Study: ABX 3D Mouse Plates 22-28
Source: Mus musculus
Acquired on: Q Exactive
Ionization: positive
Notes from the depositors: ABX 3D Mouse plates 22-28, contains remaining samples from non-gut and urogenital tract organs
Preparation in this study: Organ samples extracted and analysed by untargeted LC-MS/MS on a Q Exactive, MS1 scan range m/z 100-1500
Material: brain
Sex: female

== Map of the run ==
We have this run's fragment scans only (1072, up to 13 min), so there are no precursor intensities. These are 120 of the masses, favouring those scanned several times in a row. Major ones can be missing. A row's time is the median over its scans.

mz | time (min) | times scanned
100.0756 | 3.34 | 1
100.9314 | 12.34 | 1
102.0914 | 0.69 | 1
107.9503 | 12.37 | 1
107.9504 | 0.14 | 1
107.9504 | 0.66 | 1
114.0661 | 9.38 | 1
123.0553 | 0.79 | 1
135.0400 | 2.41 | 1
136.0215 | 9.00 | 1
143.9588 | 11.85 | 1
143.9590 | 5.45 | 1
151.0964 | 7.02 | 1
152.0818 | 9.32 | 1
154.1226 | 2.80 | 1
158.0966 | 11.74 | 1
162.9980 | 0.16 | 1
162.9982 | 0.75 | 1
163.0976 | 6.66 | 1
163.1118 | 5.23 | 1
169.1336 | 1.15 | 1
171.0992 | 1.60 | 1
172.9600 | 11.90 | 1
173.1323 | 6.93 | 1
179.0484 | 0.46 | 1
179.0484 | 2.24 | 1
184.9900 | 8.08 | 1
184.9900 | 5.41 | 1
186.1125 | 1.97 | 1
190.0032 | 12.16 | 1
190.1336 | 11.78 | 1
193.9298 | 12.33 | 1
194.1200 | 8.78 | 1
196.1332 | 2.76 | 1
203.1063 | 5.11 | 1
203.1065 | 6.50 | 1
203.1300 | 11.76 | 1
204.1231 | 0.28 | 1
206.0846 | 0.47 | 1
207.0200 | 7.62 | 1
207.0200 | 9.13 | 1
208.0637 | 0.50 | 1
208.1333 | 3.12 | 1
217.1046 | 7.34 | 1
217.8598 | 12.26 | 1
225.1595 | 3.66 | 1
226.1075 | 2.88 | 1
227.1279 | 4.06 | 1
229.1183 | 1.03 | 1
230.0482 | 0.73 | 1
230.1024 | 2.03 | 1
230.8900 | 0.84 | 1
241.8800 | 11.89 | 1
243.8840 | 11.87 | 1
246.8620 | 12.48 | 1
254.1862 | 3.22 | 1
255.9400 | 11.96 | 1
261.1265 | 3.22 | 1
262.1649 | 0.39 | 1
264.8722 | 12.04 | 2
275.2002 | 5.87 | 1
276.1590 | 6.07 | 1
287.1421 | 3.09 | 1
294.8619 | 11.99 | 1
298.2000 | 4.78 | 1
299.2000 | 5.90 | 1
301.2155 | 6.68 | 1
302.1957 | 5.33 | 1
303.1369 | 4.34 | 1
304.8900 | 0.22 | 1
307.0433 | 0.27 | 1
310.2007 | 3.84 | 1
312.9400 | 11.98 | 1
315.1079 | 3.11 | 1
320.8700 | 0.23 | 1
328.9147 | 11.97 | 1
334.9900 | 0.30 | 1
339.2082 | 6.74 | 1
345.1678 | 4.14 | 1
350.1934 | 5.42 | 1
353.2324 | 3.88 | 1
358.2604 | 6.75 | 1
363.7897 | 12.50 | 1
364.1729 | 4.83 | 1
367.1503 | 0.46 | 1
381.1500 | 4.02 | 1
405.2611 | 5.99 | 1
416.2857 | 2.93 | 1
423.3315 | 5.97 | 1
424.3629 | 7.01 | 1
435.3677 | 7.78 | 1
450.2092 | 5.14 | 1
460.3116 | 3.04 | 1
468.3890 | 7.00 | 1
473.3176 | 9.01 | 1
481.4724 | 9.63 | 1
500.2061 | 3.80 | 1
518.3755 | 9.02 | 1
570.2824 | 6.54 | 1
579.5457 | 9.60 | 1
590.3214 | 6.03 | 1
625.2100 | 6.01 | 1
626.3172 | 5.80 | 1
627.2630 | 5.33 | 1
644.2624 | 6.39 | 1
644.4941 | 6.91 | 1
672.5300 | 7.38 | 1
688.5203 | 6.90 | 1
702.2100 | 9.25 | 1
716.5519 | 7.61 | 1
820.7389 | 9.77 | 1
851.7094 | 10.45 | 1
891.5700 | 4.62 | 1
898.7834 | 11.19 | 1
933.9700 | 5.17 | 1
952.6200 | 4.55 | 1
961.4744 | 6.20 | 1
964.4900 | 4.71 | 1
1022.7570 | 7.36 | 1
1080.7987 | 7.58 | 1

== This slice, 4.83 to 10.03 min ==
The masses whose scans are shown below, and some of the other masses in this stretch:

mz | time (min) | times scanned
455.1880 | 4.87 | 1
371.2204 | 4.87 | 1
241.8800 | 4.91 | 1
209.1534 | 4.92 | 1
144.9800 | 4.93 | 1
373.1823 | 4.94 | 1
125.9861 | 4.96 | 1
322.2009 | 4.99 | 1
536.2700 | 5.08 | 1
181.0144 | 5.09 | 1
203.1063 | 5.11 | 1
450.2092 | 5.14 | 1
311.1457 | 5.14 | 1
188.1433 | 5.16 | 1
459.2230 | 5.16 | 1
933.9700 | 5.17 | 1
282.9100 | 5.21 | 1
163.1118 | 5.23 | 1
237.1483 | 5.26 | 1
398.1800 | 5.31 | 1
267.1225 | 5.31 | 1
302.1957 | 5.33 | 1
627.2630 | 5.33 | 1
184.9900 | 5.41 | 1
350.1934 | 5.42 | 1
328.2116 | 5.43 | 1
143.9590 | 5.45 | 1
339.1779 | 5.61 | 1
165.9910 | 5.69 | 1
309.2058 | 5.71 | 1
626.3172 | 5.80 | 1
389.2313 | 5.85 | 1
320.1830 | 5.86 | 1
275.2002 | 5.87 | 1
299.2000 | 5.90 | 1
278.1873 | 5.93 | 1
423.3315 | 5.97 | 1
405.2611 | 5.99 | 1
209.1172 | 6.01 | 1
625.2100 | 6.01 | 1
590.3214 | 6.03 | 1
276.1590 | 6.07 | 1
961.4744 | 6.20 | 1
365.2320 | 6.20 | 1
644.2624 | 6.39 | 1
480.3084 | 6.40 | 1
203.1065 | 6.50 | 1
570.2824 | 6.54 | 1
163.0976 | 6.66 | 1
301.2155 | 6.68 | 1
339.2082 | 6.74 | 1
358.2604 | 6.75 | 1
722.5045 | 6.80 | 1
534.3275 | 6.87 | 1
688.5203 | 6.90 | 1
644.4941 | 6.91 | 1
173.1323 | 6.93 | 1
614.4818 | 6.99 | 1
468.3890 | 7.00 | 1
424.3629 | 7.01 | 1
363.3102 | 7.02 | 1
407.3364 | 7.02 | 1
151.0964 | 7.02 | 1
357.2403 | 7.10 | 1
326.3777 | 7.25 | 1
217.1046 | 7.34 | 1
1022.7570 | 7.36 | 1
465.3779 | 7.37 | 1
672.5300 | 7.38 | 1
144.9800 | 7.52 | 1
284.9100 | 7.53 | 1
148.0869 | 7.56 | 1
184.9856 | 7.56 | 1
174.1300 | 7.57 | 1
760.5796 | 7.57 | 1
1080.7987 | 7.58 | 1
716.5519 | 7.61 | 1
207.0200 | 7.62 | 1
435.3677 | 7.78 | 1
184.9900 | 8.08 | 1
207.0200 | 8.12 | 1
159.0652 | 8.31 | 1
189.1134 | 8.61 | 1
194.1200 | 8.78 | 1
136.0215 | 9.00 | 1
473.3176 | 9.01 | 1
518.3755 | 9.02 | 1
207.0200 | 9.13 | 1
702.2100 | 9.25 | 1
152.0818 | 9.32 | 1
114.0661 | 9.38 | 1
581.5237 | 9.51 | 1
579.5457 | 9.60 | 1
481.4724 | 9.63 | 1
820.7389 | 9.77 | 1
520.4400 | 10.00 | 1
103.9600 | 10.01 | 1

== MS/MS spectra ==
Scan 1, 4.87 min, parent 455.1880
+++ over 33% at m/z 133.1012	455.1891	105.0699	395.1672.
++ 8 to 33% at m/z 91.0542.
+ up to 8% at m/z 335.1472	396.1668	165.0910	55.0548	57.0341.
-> Ion C20H32NaO10+, likely [M+Na]+ of C20H32O10; structure open. Confidence 0.74.
Peak formulas, by exact mass:
- m/z 455.1891 precursor
- m/z 395.1672 C18H28NaO8+ (C2H4O2 lost)
- m/z 335.1472 C16H24NaO6+
- m/z 165.0910 C10H13O2+
- m/z 133.1012 C10H13+
- m/z 105.0699 C8H9+
- m/z 91.0542 C7H7+
- m/z 57.0341 C3H5O+
- m/z 55.0548 C4H7+

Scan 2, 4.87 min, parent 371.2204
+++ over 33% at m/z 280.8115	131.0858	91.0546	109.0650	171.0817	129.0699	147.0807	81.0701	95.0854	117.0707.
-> Tentative composition C21H32NaO4+. This ion alone may not settle the call. Confidence 0.77.
Peak formulas, by exact mass:
- m/z 147.0807 C10H11O+
- m/z 131.0858 C10H11+
- m/z 129.0699 C10H9+
- m/z 117.0707 C9H9+
- m/z 109.0650 C7H9O+
- m/z 95.0854 C7H11+
- m/z 91.0546 C7H7+
- m/z 81.0701 C6H9+

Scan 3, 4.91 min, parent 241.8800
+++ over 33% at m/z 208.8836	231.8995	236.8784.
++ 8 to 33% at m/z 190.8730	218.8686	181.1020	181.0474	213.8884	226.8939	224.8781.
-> Reads as inorganic or metal-containing ion. Confidence 0.80.

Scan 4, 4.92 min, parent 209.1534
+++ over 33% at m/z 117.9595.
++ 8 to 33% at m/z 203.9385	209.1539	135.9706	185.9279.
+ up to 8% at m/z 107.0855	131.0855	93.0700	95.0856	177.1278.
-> Composition C13H21O2+; not identified further. Much of the strong signal is not assigned to this ion.

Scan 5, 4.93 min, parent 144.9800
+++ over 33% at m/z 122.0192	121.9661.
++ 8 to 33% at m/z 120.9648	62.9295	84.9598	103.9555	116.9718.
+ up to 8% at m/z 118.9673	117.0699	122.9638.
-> Reads as inorganic or metal-containing ion. Confidence 0.80.

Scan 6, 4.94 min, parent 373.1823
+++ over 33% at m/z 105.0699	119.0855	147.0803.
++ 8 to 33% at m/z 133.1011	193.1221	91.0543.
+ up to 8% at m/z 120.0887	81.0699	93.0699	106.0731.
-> Tentative formulas, best first: C22H29O3S+, score 0.16; C13H29N2O10+, score 0.11; C16H30NaO8+, score 0.10. Fragments with one fitting formula: 133.1011 C10H13+, 119.0855 C9H11+, 105.0699 C8H9+, 93.0699 C7H9+, 91.0543 C7H7+, 81.0699 C6H9+.

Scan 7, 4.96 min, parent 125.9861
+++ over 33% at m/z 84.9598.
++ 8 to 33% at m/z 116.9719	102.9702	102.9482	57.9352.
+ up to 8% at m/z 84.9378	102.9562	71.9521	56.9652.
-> Reads as inorganic or metal-containing ion. Confidence 0.80.

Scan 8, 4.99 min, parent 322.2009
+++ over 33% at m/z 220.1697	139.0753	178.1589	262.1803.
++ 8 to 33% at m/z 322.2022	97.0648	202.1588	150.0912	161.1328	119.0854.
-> Tentative composition C18H28NO4+. Confidence 0.89.
Peak formulas, by exact mass:
- m/z 322.2022 precursor
- m/z 262.1803 C16H24NO2+ (C2H4O2 lost)
- m/z 220.1697 C14H22NO+
- m/z 202.1588 C14H20N+
- m/z 178.1589 C12H20N+
- m/z 161.1328 C12H17+
- m/z 150.0912 C9H12NO+
- m/z 139.0753 C8H11O2+
- m/z 119.0854 C9H11+
- m/z 97.0648 C6H9O+

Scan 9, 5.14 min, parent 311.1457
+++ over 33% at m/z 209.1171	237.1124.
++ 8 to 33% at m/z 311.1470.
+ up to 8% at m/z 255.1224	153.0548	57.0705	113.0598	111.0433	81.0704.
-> Tentative formulas, best first: C14H24NaO6+, score 0.10. Fragments with one fitting formula: 113.0598 C6H9O2+.

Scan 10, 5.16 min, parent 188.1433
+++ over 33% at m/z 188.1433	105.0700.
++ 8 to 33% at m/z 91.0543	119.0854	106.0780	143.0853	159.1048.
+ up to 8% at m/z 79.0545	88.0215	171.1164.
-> Composition C13H18N+; not identified further. Confidence 0.99. Likely class: Benzene and substituted derivatives.
Peak formulas, by exact mass:
- m/z 188.1433 precursor
- m/z 171.1164 C13H15+ (NH3 lost)
- m/z 143.0853 C11H11+ (C2H7N lost)
- m/z 119.0854 C9H11+ (C4H7N lost)
- m/z 106.0780 C8H10+•
- m/z 105.0700 C8H9+ (C5H9N lost)
- m/z 91.0543 C7H7+ (C6H11N lost)
- m/z 79.0545 C6H7+

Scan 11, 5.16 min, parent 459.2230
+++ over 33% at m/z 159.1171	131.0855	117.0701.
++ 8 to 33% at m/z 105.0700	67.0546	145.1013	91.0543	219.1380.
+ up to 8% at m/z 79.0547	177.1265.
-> Tentative composition C22H35O10+. Confidence 0.62.
Peak formulas, by exact mass:
- m/z 219.1380 C14H19O2+
- m/z 177.1265 C12H17O+
- m/z 159.1171 C12H15+
- m/z 145.1013 C11H13+
- m/z 131.0855 C10H11+
- m/z 117.0701 C9H9+
- m/z 105.0700 C8H9+
- m/z 91.0543 C7H7+
- m/z 79.0547 C6H7+
- m/z 67.0546 C5H7+

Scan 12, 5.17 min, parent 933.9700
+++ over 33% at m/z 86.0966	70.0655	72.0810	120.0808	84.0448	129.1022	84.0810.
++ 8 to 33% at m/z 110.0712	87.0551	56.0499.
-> Fragments with one fitting formula: 129.1022 C6H13N2O+, 120.0808 C8H10N+, 110.0712 C5H8N3+, 87.0551 C3H7N2O+, 86.0966 C5H12N+, 84.0810 C5H10N+, 84.0448 C4H6NO+, 72.0810 C4H10N+, 70.0655 C4H8N+, 56.0499 C3H6N+.

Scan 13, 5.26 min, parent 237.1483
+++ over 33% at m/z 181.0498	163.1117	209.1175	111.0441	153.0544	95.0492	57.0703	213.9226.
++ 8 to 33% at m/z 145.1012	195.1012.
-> Tentative composition C14H21O3+. Confidence 0.86.
Possible structures for C14H20O3 [M+H]+ (probability):
- CCOC(=O)C1OC12CC1CC2C2CCCC12 0.07
- 4-(Heptyloxy)benzoic acid, CCCCCCCOc1ccc(C(=O)O)cc1 0.05
- not listed 0.88
Peak formulas, by exact mass:
- m/z 209.1175 C12H17O3+ (C2H4 lost)
- m/z 195.1012 C11H15O3+ (C3H6 lost)
- m/z 163.1117 C11H15O+ (C3H6O2 lost)
- m/z 153.0544 C8H9O3+ (C6H12 lost)
- m/z 145.1012 C11H13+ (C3H8O3 lost)
- m/z 111.0441 C6H7O2+
- m/z 95.0492 C6H7O+
- m/z 57.0703 C4H9+

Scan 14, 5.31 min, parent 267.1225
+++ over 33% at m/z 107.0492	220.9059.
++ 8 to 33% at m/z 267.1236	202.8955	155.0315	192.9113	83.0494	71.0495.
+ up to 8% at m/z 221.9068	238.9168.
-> Composition C14H19O5+; not identified further. Confidence 0.93.
Peak formulas, by exact mass:
- m/z 267.1236 precursor
- m/z 107.0492 C7H7O+
- m/z 83.0494 C5H7O+
- m/z 71.0495 C4H7O+

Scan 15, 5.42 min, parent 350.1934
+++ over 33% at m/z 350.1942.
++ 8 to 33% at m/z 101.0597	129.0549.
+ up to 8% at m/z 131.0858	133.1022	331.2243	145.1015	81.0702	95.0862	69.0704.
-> Tentative formulas, best first: C17H29NNaO5+, score 0.12. Fragments with one fitting formula: 145.1015 C11H13+, 131.0858 C10H11+, 129.0549 C6H9O3+, 101.0597 C5H9O2+, 95.0862 C7H11+, 81.0702 C6H9+, 69.0704 C5H9+.

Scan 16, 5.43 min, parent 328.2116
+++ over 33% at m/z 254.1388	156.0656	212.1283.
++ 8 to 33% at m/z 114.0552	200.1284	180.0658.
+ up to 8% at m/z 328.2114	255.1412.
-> Tentative composition C17H30NO5+. Confidence 0.60.
Peak formulas, by exact mass:
- m/z 328.2114 precursor
- m/z 254.1388 C13H20NO4+ (C4H10O lost)
- m/z 212.1283 C11H18NO3+
- m/z 200.1284 C10H18NO3+
- m/z 180.0658 C9H10NO3+
- m/z 156.0656 C7H10NO3+
- m/z 114.0552 C5H8NO2+

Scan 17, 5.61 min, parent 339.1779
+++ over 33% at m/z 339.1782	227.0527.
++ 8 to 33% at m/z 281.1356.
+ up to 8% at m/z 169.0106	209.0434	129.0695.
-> Ion C16H28NaO6+, likely [M+Na]+ of C16H28O6; structure open. Confidence 0.93.
Peak formulas, by exact mass:
- m/z 339.1782 precursor
- m/z 281.1356 C13H22NaO5+ (C3H6O lost)
- m/z 227.0527 C8H12NaO6+
- m/z 169.0106 C5H6NaO5+
- m/z 129.0695 C10H9+

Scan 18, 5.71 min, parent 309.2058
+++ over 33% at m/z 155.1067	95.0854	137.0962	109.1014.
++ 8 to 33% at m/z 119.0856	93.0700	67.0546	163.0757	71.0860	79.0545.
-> Composition C18H29O4+; not identified further. Confidence 0.99.
Peak formulas, by exact mass:
- m/z 163.0757 C10H11O2+
- m/z 155.1067 C9H15O2+
- m/z 137.0962 C9H13O+
- m/z 119.0856 C9H11+
- m/z 109.1014 C8H13+
- m/z 95.0854 C7H11+
- m/z 93.0700 C7H9+
- m/z 79.0545 C6H7+
- m/z 71.0860 C5H11+
- m/z 67.0546 C5H7+

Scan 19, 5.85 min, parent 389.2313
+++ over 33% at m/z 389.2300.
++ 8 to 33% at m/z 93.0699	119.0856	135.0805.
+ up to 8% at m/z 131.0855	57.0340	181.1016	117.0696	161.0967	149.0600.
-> Ion C23H33O5+, likely [M+H]+ of C23H32O5; structure open. Confidence 0.70.
Peak formulas, by exact mass:
- m/z 389.2300 precursor
- m/z 181.1016 C14H13+
- m/z 161.0967 C11H13O+
- m/z 149.0600 C9H9O2+
- m/z 135.0805 C9H11O+
- m/z 131.0855 C10H11+
- m/z 119.0856 C9H11+
- m/z 117.0696 C9H9+
- m/z 93.0699 C7H9+
- m/z 57.0340 C3H5O+

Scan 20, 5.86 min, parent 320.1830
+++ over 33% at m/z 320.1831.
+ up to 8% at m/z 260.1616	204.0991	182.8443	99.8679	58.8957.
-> Composition C16H27NNaO4+; not identified further.

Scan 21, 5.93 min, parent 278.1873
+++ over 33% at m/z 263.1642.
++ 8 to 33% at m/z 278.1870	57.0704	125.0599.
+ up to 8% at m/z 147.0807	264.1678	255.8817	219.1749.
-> Fragments with one fitting formula: 125.0599 C7H9O2+, 57.0704 C4H9+.

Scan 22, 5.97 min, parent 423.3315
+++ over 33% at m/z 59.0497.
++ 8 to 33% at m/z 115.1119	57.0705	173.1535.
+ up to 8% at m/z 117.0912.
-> Composition C22H47O7+; not identified further. Confidence 0.99. Likely class: Organooxygen compounds.
Possible structures for C22H46O7 [M+H]+ (probability):
- CCCCOCC(C)OCC(C)OCC(C)OCC(C)OCC(C)OCC(C)O 0.23
- CCCCOC(C)COC(C)COC(C)COC(C)COC(C)COC(C)CO 0.06
- CC(C)COC(C)COC(C)COC(C)COC(C)COC(C)COC(C)CO 0.05
- not listed 0.66
Peak formulas, by exact mass:
- m/z 173.1535 C10H21O2+
- m/z 117.0912 C6H13O2+
- m/z 115.1119 C7H15O+
- m/z 59.0497 C3H7O+
- m/z 57.0705 C4H9+

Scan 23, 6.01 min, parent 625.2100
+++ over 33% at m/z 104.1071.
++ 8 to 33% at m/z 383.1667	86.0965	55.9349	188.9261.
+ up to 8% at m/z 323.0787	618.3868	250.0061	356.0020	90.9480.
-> Fragments with one fitting formula: 104.1071 C5H14NO+, 86.0965 C5H12N+.

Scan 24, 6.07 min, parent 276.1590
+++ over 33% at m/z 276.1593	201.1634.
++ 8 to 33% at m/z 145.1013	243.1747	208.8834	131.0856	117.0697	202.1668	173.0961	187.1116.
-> Composition C16H22NO3+; not identified further. Confidence 0.99.
Peak formulas, by exact mass:
- m/z 276.1593 precursor
- m/z 201.1634 C15H21+ (CHNO3 lost)
- m/z 187.1116 C13H15O+ (C3H7NO2 lost)
- m/z 173.0961 C12H13O+
- m/z 145.1013 C11H13+
- m/z 131.0856 C10H11+
- m/z 117.0697 C9H9+

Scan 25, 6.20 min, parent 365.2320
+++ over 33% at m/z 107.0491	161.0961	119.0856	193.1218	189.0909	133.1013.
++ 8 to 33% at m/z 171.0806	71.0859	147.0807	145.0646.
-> Tentative composition C21H33O5+. Confidence 0.74.
Peak formulas, by exact mass:
- m/z 193.1218 C12H17O2+
- m/z 189.0909 C12H13O2+
- m/z 171.0806 C12H11O+
- m/z 161.0961 C11H13O+
- m/z 147.0807 C10H11O+
- m/z 145.0646 C10H9O+
- m/z 133.1013 C10H13+
- m/z 119.0856 C9H11+
- m/z 107.0491 C7H7O+
- m/z 71.0859 C5H11+

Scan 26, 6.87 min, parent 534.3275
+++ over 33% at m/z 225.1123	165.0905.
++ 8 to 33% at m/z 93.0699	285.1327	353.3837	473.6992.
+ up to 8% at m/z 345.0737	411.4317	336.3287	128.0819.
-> Ion C26H48NO10+, likely [M+NH4]+ of C26H44O10; structure open. Confidence 0.90.
Peak formulas, by exact mass:
- m/z 285.1327 C14H21O6+
- m/z 225.1123 C12H17O4+
- m/z 165.0905 C10H13O2+
- m/z 93.0699 C7H9+

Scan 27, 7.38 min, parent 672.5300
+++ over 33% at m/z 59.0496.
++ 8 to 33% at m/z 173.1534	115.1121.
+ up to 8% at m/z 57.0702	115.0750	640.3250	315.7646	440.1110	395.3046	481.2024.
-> Tentative formulas, best first: C40H70N3O5+, score 0.35; C38H75NO6P+, score 0.14. Fragments with one fitting formula: 115.1121 C7H15O+, 59.0496 C3H7O+, 57.0702 C4H9+.

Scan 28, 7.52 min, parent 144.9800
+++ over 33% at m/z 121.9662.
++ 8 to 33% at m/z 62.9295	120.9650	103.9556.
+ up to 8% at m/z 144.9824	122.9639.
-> Reads as inorganic or metal-containing ion. Confidence 0.80.

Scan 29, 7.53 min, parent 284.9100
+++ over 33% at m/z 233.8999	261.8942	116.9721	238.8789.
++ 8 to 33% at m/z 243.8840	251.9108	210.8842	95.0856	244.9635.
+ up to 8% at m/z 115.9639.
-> Reads as inorganic or metal-containing ion. Confidence 0.80.

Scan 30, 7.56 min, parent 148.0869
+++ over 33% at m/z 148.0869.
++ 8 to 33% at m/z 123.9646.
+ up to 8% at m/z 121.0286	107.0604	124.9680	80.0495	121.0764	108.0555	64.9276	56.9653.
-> Tentative composition C8H10N3+.

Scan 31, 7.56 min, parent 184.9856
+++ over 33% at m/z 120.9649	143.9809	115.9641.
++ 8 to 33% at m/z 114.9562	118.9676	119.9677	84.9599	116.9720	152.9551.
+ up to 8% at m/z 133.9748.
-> Reads as inorganic or metal-containing ion. Confidence 0.80.

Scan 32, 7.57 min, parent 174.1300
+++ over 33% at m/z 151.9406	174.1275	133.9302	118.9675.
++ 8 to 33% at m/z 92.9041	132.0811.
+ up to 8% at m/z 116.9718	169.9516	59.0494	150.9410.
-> Fragments with one fitting formula: 132.0811 C9H10N+.

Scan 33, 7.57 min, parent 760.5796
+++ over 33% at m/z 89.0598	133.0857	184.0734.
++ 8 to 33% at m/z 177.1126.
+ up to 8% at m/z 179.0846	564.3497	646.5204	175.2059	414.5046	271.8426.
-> Fragments with one fitting formula: 133.0857 C6H13O3+, 89.0598 C4H9O2+.

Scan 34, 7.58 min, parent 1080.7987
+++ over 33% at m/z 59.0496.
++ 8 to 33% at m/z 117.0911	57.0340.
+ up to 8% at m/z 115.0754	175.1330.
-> Tentatively CC(O)COC(C)COC(C)COC(C)COC(C)COC(C)COC(C)COC(C)COC(C)COC(C)COC(C)COC(C)COC(C)COC(C)COC(C)COC(C)COC(C)COC(C)CO (C54H110O19, [M+NH4]+). Confidence 0.56.
Possible structures for C54H110O19 [M+NH4]+ (probability):
- CC(O)COC(C)COC(C)COC(C)COC(C)COC(C)COC(C)COC(C)COC(C)COC(C)COC(C)COC(C)COC(C)COC(C)COC(C)COC(C)COC(C)COC(C)CO 0.56
- not listed 0.44
Peak formulas, by exact mass:
- m/z 175.1330 C9H19O3+
- m/z 117.0911 C6H13O2+
- m/z 115.0754 C6H11O2+
- m/z 59.0496 C3H7O+
- m/z 57.0340 C3H5O+

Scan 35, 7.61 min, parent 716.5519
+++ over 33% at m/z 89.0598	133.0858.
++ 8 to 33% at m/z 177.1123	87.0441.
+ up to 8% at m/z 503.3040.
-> Ion C36H78NO12+, likely [M+NH4]+ of C36H74O12; structure open. Confidence 0.76.
Possible structures for C36H74O12 [M+NH4]+ (probability):
- CCCCCCCCCCCCCCOCCOCCOCCOCCOCCOCCOCCOCCOCCOCCOCCO 0.46
- not listed 0.54
Peak formulas, by exact mass:
- m/z 177.1123 C8H17O4+
- m/z 133.0858 C6H13O3+
- m/z 89.0598 C4H9O2+
- m/z 87.0441 C4H7O2+

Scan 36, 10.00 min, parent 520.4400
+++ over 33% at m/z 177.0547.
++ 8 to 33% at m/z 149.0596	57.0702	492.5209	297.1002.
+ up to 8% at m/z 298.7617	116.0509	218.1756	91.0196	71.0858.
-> Tentative formulas, best first: C29H62NO4S+, score 0.54. Top candidate: [M+H]+ of C29H61NO4S. Assuming C29H62NO4S+: fragment formulas: 218.1756 C11H24NO3+, 71.0858 C5H11+, 57.0702 C4H9+.

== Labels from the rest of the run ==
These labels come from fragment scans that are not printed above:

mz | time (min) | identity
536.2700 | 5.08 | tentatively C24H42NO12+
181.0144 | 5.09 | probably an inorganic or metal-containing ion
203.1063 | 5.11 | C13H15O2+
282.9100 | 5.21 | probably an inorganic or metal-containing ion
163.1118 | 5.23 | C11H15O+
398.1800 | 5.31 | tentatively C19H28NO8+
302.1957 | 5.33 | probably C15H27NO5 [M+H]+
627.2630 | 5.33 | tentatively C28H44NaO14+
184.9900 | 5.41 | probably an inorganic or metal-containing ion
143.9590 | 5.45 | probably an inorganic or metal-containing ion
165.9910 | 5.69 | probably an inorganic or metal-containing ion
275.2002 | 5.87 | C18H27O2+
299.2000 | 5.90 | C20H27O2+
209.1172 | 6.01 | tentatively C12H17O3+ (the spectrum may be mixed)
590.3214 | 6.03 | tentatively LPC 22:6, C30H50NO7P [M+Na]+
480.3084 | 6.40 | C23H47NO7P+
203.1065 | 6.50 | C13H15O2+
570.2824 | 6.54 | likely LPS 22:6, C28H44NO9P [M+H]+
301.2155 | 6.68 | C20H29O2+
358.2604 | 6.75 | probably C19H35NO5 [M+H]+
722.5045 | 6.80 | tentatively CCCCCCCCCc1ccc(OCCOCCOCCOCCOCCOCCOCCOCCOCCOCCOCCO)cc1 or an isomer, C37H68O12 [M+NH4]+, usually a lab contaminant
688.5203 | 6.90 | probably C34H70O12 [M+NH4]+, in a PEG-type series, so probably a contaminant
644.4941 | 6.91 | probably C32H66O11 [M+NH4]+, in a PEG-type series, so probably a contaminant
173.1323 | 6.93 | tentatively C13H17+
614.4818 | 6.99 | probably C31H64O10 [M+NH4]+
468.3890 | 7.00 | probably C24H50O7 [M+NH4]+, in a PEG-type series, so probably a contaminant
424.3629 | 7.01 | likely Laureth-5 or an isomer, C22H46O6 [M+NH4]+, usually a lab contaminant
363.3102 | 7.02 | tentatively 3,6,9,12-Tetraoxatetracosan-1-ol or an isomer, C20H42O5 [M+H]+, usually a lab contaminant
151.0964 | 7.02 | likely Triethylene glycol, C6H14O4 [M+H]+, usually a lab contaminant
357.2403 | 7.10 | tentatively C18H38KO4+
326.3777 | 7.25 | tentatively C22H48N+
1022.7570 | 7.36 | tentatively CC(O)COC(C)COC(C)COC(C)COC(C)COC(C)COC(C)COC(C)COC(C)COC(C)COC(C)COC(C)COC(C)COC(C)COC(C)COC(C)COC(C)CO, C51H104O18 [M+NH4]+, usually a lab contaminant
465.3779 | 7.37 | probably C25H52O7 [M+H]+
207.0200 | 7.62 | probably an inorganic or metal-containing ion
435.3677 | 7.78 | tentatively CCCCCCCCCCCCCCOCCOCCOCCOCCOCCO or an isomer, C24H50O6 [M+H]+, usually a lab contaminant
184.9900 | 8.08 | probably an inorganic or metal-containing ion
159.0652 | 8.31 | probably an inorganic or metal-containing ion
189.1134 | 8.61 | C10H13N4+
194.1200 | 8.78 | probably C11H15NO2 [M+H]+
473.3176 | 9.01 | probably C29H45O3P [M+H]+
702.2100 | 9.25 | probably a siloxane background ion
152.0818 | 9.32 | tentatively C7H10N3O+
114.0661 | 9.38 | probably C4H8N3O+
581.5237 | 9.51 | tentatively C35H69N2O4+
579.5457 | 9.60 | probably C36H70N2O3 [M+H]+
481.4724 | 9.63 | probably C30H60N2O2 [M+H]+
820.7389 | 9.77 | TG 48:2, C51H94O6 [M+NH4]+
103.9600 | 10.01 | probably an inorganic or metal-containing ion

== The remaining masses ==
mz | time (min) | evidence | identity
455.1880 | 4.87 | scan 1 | probably C20H32O10 [M+Na]+
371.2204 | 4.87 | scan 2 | tentatively C21H32NaO4+
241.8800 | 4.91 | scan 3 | probably an inorganic or metal-containing ion
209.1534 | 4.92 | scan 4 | probably C13H21O2+ (the spectrum may be mixed)
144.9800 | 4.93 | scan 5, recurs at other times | probably an inorganic or metal-containing ion (perhaps background, or a peak's tail)
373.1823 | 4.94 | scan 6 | unknown
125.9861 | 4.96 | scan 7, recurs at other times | probably an inorganic or metal-containing ion (perhaps background, or a peak's tail)
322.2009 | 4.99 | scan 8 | tentatively C18H28NO4+
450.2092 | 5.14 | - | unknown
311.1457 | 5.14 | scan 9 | unknown
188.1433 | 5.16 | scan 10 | C13H18N+
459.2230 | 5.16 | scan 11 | tentatively C22H35O10+
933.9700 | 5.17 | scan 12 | unknown
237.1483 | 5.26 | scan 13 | tentatively C14H21O3+
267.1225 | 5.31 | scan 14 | C14H19O5+
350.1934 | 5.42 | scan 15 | unknown
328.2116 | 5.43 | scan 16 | tentatively C17H30NO5+
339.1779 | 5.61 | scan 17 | probably C16H28O6 [M+Na]+
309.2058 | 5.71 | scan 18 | C18H29O4+
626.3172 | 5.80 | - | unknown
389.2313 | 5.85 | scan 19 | probably C23H32O5 [M+H]+
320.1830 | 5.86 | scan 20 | probably C16H27NNaO4+
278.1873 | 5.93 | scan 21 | unknown
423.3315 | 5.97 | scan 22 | C22H47O7+
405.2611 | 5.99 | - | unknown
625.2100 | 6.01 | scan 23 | unknown
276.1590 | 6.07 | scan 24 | C16H22NO3+
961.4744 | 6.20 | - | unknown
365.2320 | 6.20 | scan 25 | tentatively C21H33O5+
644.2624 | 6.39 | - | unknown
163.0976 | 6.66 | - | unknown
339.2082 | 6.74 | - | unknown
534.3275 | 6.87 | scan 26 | probably C26H44O10 [M+NH4]+
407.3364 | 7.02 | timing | probably [M+H]+ of the molecule that gives 424.3629 (likely Laureth-5 or an isomer), usually a lab contaminant
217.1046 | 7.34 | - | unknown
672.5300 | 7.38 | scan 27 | unknown
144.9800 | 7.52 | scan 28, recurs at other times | probably an inorganic or metal-containing ion (perhaps background, or a peak's tail)
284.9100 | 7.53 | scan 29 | probably an inorganic or metal-containing ion
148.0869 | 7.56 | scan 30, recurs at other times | tentatively C8H10N3+ (perhaps background, or a peak's tail)
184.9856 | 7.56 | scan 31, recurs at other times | probably an inorganic or metal-containing ion (perhaps background, or a peak's tail)
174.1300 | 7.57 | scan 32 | unknown
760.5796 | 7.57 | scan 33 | unknown
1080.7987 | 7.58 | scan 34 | tentatively CC(O)COC(C)COC(C)COC(C)COC(C)COC(C)COC(C)COC(C)COC(C)COC(C)COC(C)COC(C)COC(C)COC(C)COC(C)COC(C)COC(C)COC(C)CO, C54H110O19 [M+NH4]+, usually a lab contaminant
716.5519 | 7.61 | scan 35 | probably C36H74O12 [M+NH4]+
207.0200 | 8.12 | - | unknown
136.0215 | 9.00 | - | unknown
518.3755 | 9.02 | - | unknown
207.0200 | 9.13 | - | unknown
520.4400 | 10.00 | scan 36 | unknown

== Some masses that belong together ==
- At 7.01 min, 2 masses probably come from one molecule, likely Laureth-5 or an isomer (C22H46O6), usually a lab contaminant: 424.3629 [M+NH4]+ and 407.3364 [M+H]+.